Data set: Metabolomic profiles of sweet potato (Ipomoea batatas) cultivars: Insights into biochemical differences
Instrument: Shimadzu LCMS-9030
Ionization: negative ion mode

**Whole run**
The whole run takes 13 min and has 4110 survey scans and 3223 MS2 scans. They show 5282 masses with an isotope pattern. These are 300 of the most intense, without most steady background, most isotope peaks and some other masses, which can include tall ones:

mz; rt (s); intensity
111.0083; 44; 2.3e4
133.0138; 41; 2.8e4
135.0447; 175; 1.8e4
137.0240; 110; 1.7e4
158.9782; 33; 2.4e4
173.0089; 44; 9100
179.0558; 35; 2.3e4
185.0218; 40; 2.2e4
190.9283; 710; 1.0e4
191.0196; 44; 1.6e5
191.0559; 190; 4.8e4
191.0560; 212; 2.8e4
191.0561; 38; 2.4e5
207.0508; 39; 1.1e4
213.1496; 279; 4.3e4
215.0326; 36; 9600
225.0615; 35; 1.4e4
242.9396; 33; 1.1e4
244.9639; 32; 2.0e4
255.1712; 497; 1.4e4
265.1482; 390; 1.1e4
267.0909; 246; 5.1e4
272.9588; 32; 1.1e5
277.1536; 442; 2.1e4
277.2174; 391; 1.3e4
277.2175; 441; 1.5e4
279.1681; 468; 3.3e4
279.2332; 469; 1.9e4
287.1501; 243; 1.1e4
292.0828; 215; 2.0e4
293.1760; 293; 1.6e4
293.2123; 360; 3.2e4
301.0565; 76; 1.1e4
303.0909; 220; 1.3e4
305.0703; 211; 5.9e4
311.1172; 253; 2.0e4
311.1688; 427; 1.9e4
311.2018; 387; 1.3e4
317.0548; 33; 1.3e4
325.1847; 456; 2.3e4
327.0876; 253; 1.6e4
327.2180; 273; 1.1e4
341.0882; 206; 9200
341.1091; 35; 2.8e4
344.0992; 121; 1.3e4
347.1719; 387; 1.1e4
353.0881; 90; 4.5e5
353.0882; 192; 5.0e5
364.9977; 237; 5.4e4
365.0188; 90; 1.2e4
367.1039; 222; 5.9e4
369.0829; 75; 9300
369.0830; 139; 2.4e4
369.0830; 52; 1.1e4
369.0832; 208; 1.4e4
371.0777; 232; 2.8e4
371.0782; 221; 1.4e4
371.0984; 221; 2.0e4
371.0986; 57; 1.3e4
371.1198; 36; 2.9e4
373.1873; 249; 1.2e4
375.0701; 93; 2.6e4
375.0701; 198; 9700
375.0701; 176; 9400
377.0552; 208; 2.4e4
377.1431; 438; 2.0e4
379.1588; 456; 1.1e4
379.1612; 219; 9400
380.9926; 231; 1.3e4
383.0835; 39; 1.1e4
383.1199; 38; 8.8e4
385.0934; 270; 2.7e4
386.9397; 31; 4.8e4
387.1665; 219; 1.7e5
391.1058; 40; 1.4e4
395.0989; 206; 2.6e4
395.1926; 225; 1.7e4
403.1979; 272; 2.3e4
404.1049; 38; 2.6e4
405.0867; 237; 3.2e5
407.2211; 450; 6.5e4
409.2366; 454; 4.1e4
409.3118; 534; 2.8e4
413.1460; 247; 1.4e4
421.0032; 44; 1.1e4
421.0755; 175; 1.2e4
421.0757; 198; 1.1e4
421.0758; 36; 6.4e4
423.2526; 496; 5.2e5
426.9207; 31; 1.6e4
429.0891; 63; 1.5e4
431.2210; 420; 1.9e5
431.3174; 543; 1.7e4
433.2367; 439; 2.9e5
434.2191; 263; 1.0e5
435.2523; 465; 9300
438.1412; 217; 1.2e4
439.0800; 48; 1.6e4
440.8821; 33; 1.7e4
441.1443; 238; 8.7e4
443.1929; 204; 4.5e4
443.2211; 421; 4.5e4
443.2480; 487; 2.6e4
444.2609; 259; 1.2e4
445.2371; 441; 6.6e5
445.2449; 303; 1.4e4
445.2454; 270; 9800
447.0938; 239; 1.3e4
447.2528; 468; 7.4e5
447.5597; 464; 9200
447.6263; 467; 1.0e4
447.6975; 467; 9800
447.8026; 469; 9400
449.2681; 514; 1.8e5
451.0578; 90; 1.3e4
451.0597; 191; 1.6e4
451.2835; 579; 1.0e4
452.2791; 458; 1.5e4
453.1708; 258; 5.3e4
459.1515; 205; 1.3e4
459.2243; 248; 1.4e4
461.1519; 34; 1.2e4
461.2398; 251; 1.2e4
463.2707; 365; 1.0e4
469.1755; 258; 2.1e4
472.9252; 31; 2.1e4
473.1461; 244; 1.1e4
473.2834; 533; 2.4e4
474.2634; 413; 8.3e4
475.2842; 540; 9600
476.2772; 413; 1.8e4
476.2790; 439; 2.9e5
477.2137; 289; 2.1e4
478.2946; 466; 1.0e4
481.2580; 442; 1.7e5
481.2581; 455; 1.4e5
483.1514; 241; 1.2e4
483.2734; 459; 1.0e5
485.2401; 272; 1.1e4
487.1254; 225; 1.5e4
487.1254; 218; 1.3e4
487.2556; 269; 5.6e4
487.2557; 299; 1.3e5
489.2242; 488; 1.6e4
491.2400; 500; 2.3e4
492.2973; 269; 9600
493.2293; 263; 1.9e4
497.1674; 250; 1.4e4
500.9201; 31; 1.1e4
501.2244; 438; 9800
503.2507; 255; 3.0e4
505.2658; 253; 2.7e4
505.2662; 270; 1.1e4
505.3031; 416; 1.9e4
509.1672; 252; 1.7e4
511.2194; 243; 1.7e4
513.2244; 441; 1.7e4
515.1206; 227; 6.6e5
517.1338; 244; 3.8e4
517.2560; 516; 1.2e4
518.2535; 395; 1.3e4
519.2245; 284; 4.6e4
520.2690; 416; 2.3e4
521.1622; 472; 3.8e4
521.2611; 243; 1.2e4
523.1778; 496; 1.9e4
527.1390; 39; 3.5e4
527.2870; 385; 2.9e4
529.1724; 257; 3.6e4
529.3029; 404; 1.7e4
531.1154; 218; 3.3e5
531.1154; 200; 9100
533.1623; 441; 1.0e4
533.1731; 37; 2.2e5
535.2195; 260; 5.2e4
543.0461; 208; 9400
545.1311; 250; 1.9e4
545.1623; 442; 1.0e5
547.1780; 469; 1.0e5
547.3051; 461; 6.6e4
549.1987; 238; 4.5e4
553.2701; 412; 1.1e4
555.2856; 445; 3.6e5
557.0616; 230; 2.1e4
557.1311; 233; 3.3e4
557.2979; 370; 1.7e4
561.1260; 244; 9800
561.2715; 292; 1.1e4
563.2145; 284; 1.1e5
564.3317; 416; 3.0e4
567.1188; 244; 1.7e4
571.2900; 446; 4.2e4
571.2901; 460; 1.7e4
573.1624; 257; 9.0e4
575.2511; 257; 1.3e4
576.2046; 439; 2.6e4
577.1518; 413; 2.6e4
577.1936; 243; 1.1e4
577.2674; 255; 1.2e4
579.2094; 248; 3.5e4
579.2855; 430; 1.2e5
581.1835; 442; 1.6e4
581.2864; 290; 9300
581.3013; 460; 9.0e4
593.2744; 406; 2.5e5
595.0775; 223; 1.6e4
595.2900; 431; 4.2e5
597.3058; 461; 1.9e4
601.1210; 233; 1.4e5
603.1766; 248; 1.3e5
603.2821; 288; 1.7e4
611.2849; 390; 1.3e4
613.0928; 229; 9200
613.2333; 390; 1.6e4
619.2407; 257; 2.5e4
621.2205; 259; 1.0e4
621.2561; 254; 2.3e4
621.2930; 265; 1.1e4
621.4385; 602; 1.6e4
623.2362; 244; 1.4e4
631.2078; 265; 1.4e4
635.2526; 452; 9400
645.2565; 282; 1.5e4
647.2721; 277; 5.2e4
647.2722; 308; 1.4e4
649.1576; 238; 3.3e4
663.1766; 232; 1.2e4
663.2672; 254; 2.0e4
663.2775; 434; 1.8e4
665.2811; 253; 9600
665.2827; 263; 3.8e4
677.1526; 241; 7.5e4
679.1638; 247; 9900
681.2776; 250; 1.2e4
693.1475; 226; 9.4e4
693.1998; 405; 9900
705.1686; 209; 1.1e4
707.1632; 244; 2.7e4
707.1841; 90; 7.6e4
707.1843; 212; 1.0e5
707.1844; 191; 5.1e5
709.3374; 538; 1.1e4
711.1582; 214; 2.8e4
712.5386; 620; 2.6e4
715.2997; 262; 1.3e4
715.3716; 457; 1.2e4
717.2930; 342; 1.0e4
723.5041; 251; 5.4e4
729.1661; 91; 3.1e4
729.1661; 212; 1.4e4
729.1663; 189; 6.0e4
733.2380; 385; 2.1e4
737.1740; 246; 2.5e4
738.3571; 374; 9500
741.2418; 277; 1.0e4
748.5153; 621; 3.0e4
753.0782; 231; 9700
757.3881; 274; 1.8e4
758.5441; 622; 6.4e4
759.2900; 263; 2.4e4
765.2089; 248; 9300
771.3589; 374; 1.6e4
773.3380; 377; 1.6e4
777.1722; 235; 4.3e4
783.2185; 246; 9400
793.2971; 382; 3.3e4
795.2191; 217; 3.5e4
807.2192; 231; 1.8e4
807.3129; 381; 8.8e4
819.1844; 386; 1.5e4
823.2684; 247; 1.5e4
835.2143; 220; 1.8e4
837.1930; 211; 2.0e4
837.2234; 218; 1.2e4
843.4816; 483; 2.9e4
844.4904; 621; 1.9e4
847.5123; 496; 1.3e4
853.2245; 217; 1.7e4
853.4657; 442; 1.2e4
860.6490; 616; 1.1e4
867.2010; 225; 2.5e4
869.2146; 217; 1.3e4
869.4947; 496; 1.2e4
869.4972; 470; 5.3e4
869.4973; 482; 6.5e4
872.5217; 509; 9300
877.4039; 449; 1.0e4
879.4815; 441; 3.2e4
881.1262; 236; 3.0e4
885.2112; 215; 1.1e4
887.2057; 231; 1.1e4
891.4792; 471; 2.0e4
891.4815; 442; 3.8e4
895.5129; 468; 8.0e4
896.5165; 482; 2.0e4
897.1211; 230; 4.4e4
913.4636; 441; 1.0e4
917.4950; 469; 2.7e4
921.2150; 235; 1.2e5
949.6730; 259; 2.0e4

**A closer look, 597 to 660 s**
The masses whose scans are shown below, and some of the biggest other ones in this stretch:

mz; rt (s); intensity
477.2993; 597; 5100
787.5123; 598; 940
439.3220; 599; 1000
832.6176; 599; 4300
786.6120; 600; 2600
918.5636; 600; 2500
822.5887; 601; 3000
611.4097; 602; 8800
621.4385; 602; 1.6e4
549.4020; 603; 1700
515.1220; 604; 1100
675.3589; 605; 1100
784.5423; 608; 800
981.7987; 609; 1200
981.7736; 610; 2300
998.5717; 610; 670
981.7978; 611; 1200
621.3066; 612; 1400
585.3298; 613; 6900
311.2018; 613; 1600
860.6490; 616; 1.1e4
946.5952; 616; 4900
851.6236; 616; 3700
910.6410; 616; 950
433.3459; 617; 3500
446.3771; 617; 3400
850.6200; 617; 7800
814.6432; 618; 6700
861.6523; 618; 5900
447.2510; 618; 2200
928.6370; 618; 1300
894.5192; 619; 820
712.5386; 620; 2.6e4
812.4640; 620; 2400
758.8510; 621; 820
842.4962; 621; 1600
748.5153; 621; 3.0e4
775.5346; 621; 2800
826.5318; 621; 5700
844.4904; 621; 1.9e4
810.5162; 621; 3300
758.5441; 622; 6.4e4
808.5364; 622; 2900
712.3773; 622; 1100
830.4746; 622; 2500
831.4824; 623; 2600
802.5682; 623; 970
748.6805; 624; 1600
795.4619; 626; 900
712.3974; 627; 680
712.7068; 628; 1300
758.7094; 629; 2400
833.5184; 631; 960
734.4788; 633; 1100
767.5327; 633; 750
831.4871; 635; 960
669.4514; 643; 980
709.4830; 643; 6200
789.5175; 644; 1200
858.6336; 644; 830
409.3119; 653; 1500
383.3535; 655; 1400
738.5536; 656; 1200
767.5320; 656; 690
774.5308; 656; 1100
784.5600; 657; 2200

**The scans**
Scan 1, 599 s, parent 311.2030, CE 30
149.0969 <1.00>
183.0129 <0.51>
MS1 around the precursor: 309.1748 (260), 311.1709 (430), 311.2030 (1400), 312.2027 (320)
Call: Ion C21H27O2-, likely [M-H]- of C21H28O2; structure open.
Possible structures for C21H28O2 [M-H]- (probability): 2-[(3,5-diethyl-2-hydroxyphenyl)methyl]-4,6-diethylphenol, CCc1cc(CC)c(O)c(Cc2cc(CC)cc(CC)c2O)c1 (0.10) | Cc1cc(Cc2cc(C)c(C(C)C)cc2O)c(O)cc1C(C)C (0.07) | 2-tert-butyl-6-[(3-tert-butyl-2-hydroxyphenyl)methyl]phenol, CC(C)(C)c1cccc(Cc2cccc(C(C)(C)C)c2O)c1O (0.06) | 4-tert-butyl-2-[(5-tert-butyl-2-hydroxyphenyl)methyl]phenol, CC(C)(C)c1ccc(O)c(Cc2cc(C(C)(C)C)ccc2O)c1 (0.06) | other (0.71)
Peak assignments: m/z 149.0969 C10H13O-

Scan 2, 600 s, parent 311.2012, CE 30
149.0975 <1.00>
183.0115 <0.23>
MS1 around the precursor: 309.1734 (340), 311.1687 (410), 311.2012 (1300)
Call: Ion C21H27O2-, likely [M-H]- of C21H28O2; structure open.
Possible structures for C21H28O2 [M-H]- (probability): 2-[(3,5-diethyl-2-hydroxyphenyl)methyl]-4,6-diethylphenol, CCc1cc(CC)c(O)c(Cc2cc(CC)cc(CC)c2O)c1 (0.10) | Cc1cc(Cc2cc(C)c(C(C)C)cc2O)c(O)cc1C(C)C (0.07) | 2-tert-butyl-6-[(3-tert-butyl-2-hydroxyphenyl)methyl]phenol, CC(C)(C)c1cccc(Cc2cccc(C(C)(C)C)c2O)c1O (0.06) | 4-tert-butyl-2-[(5-tert-butyl-2-hydroxyphenyl)methyl]phenol, CC(C)(C)c1ccc(O)c(Cc2cc(C(C)(C)C)ccc2O)c1 (0.06) | other (0.71)
Peak assignments: m/z 149.0975 C10H13O-

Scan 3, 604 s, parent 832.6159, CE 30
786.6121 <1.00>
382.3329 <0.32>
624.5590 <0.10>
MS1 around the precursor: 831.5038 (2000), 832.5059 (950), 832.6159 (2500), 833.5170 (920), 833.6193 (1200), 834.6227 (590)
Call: Tentative composition C45H86NO12-.

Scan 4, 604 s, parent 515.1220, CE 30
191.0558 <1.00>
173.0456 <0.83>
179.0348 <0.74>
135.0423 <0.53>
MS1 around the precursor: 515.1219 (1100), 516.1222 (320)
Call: [M-H]- of C25H24O12: Isochlorogenic acid A, O=C(C=Cc1ccc(O)c(O)c1)OC1CC(O)(C(=O)O)CC(OC(=O)C=Cc2ccc(O)c(O)c2)C1O, or an isomer much like it.
Peak assignments: m/z 173.0456 C7H9O5- | m/z 179.0348 C9H7O4- | m/z 191.0558 C7H11O6-

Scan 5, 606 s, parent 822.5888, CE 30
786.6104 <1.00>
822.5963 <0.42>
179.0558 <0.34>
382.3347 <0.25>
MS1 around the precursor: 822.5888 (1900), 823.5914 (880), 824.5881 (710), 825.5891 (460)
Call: Comes out with scan 3, and the two masses fit one molecule, C44H85NO10, as [M+HCOO]- there and [M+Cl]- here. A weak lead: HexCer 38:1;O4, C44H85NO10, [M+Cl]-. This ion alone may not settle the call.
Peak assignments: m/z 179.0558 C6H11O6- | m/z 786.6104 C44H84NO10-

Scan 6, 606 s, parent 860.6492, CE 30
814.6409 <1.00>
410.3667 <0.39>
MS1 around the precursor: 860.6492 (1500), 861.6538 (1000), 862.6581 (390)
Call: Ion formula C47H90NO12-; adduct and structure open.
Peak assignments: m/z 814.6409 C46H88NO10-

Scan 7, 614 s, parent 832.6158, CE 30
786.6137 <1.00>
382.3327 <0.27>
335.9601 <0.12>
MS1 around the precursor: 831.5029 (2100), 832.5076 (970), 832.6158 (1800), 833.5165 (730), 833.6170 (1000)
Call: Appears at about the same time as scan 5, and together they fit one molecule, C44H85NO10, as [M+Cl]- there and [M+HCOO]- here. The ion is then C45H86NO12-.

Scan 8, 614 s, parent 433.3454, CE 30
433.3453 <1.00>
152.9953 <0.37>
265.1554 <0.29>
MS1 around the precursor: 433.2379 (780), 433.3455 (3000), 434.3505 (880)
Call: Tentative composition C24H50O4P-. This scan alone may not settle the call.

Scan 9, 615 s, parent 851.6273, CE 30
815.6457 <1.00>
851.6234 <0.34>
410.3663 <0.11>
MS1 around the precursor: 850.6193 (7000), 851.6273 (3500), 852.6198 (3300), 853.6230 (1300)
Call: A weak lead: HexCer 40:1;O4, C46H89NO10, [M+Cl]-. What was isolated is the M+1 isotope of that ion.

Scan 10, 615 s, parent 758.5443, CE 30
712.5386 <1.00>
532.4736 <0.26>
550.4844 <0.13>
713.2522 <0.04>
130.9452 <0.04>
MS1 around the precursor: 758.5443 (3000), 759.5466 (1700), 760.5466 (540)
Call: Ion formula C41H76NO11-; adduct and structure open.

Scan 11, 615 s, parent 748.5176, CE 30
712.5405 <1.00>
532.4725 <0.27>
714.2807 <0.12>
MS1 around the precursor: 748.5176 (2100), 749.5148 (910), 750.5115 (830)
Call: Comes out with scan 10, and together they fit one molecule, C40H75NO9, as [M+HCOO]- there and [M+Cl]- here. So this ion is probably C40H75ClNO9-.

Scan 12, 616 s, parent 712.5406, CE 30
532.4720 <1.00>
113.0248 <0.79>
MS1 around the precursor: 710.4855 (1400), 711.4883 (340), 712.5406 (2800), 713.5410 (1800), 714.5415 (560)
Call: Comes out with scan 10, and the two masses fit one molecule, C40H75NO9, as [M+HCOO]- there and [M-H]- here. So this ion is probably C40H74NO9-.
Peak assignments: m/z 113.0248 C5H5O3- | m/z 532.4720 C34H62NO3-

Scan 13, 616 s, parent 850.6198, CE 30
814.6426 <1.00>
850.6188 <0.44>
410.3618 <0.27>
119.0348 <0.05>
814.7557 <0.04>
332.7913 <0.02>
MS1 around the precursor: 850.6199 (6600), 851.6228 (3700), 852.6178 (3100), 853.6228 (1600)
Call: Elutes with scan 6, and together they fit one molecule, C46H89NO10, as [M+HCOO]- there and [M+Cl]- here. That would make the ion C46H89ClNO10-.
Peak assignments: m/z 119.0348 C4H7O4- | m/z 410.3618 C25H48NO3- | m/z 814.6426 C46H88NO10- | m/z 850.6188 precursor

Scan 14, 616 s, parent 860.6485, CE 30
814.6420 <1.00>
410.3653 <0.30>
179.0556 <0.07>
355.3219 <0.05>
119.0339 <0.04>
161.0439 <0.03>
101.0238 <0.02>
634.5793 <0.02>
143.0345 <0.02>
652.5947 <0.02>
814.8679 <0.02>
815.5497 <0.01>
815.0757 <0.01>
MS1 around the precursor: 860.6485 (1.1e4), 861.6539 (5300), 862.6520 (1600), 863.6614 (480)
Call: Comes out with scan 13, and the two masses fit one molecule, C46H89NO10, as [M+Cl]- there and [M+HCOO]- here. So this ion is probably C47H90NO12-.
Peak assignments: m/z 119.0339 C4H7O4- | m/z 179.0556 C6H11O6- | m/z 355.3219 C22H43O3- | m/z 814.6420 C46H88NO10-

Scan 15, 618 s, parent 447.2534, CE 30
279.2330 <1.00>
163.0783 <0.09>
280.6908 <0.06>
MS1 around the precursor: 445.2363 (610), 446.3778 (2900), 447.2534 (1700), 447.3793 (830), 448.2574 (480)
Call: Tentatively CCCCCC=CCC=CCCCCCCCC(=O)OCC(O)COP(=O)(O)OC or a related isomer (C22H41O7P, [M-H]-). This scan alone may not settle the call.
Peak assignments: m/z 279.2330 C18H31O2-

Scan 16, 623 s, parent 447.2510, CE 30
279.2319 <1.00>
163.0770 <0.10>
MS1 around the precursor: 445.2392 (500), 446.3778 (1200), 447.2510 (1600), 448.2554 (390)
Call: Tentatively CCCCCC=CCC=CCCCCCCCC(=O)OCC(O)COP(=O)(O)OC or a related isomer (C22H41O7P, [M-H]-). Class: Glycerophospholipids. This scan alone may not settle the call.
Peak assignments: m/z 163.0770 C10H11O2- | m/z 279.2319 C18H31O2-

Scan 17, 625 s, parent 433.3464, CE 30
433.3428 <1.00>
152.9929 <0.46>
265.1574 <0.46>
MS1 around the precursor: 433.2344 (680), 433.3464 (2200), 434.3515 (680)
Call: Tentative composition C24H50O4P-.
Possible structures for C24H51O4P [M-H]- (probability): didodecyl hydrogen phosphate, CCCCCCCCCCCCOP(=O)(O)OCCCCCCCCCCCC (0.46) | other (0.54)
Peak assignments: m/z 265.1574 C12H26O4P- | m/z 433.3428 precursor

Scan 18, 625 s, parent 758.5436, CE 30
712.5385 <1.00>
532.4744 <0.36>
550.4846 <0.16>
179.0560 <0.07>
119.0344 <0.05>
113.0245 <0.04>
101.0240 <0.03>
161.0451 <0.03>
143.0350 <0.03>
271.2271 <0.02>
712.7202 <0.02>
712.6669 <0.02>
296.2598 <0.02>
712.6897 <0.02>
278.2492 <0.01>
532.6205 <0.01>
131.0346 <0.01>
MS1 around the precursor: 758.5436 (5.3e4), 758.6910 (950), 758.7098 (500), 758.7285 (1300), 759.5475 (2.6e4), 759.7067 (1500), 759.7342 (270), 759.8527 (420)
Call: Ion formula C41H76NO11-; adduct and structure open. Class: Sphingolipids.
Peak assignments: m/z 113.0245 C5H5O3- | m/z 119.0344 C4H7O4- | m/z 179.0560 C6H11O6- | m/z 532.4744 C34H62NO3- | m/z 550.4846 C34H64NO4- | m/z 712.5385 C40H74NO9-

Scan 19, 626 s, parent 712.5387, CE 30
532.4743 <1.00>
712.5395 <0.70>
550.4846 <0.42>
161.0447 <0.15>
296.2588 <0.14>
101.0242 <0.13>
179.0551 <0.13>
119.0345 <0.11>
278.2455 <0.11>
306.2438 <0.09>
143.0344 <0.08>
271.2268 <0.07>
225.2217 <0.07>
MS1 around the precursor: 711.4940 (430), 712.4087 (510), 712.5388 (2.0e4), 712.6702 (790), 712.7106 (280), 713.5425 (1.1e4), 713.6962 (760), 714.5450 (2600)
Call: Comes out with scan 10, and together they fit one molecule, C40H75NO9, as [M+HCOO]- there and [M-H]- here. That would make the ion C40H74NO9-.
Peak assignments: m/z 101.0242 C4H5O3- | m/z 119.0345 C4H7O4- | m/z 143.0344 C6H7O4- | m/z 161.0447 C6H9O5- | m/z 179.0551 C6H11O6- | m/z 225.2217 C15H29O- | m/z 271.2268 C16H31O3- | m/z 296.2588 C18H34NO2- | m/z 306.2438 C19H32NO2- | m/z 532.4743 C34H62NO3- | m/z 550.4846 C34H64NO4- | m/z 712.5395 precursor

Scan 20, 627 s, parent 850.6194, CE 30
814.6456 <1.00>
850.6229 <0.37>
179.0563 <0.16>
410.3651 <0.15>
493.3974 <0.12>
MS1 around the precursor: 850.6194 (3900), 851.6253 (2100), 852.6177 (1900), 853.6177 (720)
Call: This mass peaks at the same time as that of scan 6, and together they fit one molecule, C46H89NO10, as [M+HCOO]- there and [M+Cl]- here. That would make the ion C46H89ClNO10-.

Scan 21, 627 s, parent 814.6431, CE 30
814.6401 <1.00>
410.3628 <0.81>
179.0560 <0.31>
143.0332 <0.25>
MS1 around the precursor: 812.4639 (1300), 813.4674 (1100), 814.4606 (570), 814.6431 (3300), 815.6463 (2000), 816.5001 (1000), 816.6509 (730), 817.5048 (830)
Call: Comes out with scan 13, and together they fit one molecule, C46H89NO10, as [M+Cl]- there and [M-H]- here. Probably HexCer 40:1;O4, C46H89NO10, as [M-H]-.
Peak assignments: m/z 179.0560 C6H11O6- | m/z 410.3628 C25H48NO3- | m/z 814.6401 precursor

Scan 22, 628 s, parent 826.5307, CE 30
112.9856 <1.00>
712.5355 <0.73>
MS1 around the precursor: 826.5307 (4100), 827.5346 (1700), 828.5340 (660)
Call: This mass peaks at the same time as that of scan 10, and the two masses fit one molecule, C40H75NO9, as [M+HCOO]- there and [M+HCOO+HCOONa]- here. That would make the ion C42H77NNaO13-.
Peak assignments: m/z 112.9856 C2H2NaO4-

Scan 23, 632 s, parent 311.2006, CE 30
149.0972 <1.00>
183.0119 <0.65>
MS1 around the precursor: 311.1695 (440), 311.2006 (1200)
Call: Ion C21H27O2-, likely [M-H]- of C21H28O2; structure open.
Possible structures for C21H28O2 [M-H]- (probability): 2-[(3,5-diethyl-2-hydroxyphenyl)methyl]-4,6-diethylphenol, CCc1cc(CC)c(O)c(Cc2cc(CC)cc(CC)c2O)c1 (0.10) | Cc1cc(Cc2cc(C)c(C(C)C)cc2O)c(O)cc1C(C)C (0.07) | 2-tert-butyl-6-[(3-tert-butyl-2-hydroxyphenyl)methyl]phenol, CC(C)(C)c1cccc(Cc2cccc(C(C)(C)C)c2O)c1O (0.06) | 4-tert-butyl-2-[(5-tert-butyl-2-hydroxyphenyl)methyl]phenol, CC(C)(C)c1ccc(O)c(Cc2cc(C(C)(C)C)ccc2O)c1 (0.06) | other (0.71)
Peak assignments: m/z 149.0972 C10H13O-

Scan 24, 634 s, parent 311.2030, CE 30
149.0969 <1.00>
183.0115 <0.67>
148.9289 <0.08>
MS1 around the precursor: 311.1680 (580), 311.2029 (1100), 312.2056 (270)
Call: Tentative composition C21H27O2-.
Peak assignments: m/z 149.0969 C10H13O-

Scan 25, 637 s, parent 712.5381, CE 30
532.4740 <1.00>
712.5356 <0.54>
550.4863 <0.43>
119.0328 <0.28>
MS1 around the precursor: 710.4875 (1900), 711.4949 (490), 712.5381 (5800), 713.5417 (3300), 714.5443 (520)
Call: This mass peaks at the same time as that of scan 10, and together they fit one molecule, C40H75NO9, as [M+HCOO]- there and [M-H]- here. The ion is then C40H74NO9-.
Peak assignments: m/z 532.4740 C34H62NO3- | m/z 712.5356 precursor

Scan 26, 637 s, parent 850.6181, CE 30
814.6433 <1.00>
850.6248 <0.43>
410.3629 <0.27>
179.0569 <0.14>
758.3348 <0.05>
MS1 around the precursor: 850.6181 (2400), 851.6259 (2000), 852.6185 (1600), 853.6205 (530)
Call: Elutes with scan 21, and together they fit one molecule, C46H89NO10, as [M-H]- there and [M+Cl]- here. The ion is then C46H89ClNO10-.

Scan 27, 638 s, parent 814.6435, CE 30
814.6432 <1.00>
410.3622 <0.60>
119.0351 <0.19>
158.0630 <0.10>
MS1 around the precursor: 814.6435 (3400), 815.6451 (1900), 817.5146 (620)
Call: This mass peaks at the same time as that of scan 13, and the two masses fit one molecule, C46H89NO10, as [M+Cl]- there and [M-H]- here. A weak lead: HexCer 40:1;O4, C46H89NO10, [M-H]-. This scan alone may not settle the call.
Peak assignments: m/z 119.0351 C4H7O4- | m/z 410.3622 C25H48NO3- | m/z 814.6432 precursor

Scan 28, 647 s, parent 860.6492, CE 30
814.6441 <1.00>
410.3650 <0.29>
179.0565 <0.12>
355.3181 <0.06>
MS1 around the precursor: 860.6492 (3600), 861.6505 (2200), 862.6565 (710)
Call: This mass peaks at the same time as that of scan 21, and together they fit one molecule, C46H89NO10, as [M-H]- there and [M+HCOO]- here. The ion is then C47H90NO12-.

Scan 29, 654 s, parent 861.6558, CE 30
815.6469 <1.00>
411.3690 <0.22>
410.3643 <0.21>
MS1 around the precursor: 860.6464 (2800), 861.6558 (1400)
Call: Ion formula C47H90NO12-; adduct and structure open. Class: Sphingolipids. What was isolated is the M+1 isotope of that ion.

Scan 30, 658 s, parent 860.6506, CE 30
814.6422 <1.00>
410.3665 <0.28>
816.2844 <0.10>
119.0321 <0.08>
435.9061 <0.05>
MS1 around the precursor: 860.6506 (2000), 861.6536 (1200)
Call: This mass peaks at the same time as that of scan 21, and the two masses fit one molecule, C46H89NO10, as [M-H]- there and [M+HCOO]- here. So this ion is probably C47H90NO12-.
Peak assignments: m/z 814.6422 C46H88NO10-

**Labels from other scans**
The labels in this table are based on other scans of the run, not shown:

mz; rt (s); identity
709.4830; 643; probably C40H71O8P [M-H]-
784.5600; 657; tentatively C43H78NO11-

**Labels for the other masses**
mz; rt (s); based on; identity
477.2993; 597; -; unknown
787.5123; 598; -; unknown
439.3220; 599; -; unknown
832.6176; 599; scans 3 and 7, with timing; probably [M+HCOO]- of the molecule that gives 822.5887 (tentatively HexCer 38:1;O4)
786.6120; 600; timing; probably [M-H]- of the molecule that gives 822.5887 (tentatively HexCer 38:1;O4)
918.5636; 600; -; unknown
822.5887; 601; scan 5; tentatively HexCer 38:1;O4, C44H85NO10 [M+Cl]-
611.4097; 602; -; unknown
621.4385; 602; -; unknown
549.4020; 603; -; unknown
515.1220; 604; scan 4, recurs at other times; Isochlorogenic acid A or an isomer, C25H24O12 [M-H]- (perhaps background, or a peak's tail)
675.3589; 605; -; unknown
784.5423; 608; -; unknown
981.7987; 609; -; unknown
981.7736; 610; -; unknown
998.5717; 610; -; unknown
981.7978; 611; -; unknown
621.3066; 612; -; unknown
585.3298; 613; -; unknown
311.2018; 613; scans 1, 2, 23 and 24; probably C21H28O2 [M-H]-
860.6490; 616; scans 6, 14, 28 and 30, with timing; probably [M+HCOO]- of the molecule that gives 814.6432 (likely HexCer 40:1;O4)
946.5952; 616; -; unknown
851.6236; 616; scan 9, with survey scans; probably an isotope peak of 850.6200
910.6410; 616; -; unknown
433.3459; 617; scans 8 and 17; tentatively C24H50O4P-
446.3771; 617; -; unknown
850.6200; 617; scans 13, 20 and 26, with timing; probably [M+Cl]- of the molecule that gives 814.6432 (likely HexCer 40:1;O4)
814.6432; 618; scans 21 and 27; likely HexCer 40:1;O4, C46H89NO10 [M-H]-
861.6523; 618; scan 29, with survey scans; probably an isotope peak of 860.6490
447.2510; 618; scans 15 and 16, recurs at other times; tentatively CCCCCC=CCC=CCCCCCCCC(=O)OCC(O)COP(=O)(O)OC or an isomer, C22H41O7P [M-H]- (perhaps background, or a peak's tail)
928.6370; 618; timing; probably [M+CF3COO]- of the molecule that gives 814.6432 (likely HexCer 40:1;O4)
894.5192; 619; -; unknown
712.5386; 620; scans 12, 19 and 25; probably C40H75NO9 [M-H]-
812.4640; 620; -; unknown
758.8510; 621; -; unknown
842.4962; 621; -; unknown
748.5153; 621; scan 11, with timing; probably [M+Cl]- of the molecule that gives 712.5386 (C40H75NO9)
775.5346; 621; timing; probably [M+NO3]- of the molecule that gives 712.5386 (C40H75NO9)
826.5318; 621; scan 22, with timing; probably C42H77NNaO13-, though it may just be [M+CF3COO]- of the molecule that gives 712.5386 (C40H75NO9)
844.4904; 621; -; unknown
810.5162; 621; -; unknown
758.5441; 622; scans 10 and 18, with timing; probably [M+HCOO]- of the molecule that gives 712.5386 (C40H75NO9)
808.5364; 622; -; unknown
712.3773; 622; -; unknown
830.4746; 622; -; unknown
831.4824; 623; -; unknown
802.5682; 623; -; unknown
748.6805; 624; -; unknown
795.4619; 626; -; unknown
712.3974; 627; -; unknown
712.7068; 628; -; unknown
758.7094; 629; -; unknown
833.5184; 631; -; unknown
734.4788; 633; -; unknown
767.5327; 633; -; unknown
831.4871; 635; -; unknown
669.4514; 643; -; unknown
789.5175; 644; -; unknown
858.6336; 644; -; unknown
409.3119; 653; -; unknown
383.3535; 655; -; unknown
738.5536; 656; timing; probably [M-H]- of the molecule that gives 784.5600 (tentatively C42H77NO9)
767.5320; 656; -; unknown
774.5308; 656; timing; probably [M+Cl]- of the molecule that gives 784.5600 (tentatively C42H77NO9)

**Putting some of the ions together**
- At 601 s, 3 masses probably come from one molecule, tentatively HexCer 38:1;O4 (C44H85NO10): 822.5887 [M+Cl]-, 786.6120 [M-H]- and 832.6176 [M+HCOO]-.
- At 618 s, 4 masses probably come from one molecule, likely HexCer 40:1;O4 (C46H89NO10): 814.6432 [M-H]-, 860.6490 [M+HCOO]-, 850.6200 [M+Cl]- and 928.6370 [M+CF3COO]-.
- At 620 s, 4 masses probably come from one molecule, C40H75NO9: 712.5386 [M-H]-, 758.5441 [M+HCOO]-, 748.5153 [M+Cl]- and 775.5346 [M+NO3]-.
- At 657 s, 3 masses probably come from one molecule, C42H77NO9: 784.5600 [M+HCOO]-, 738.5536 [M-H]- and 774.5308 [M+Cl]-.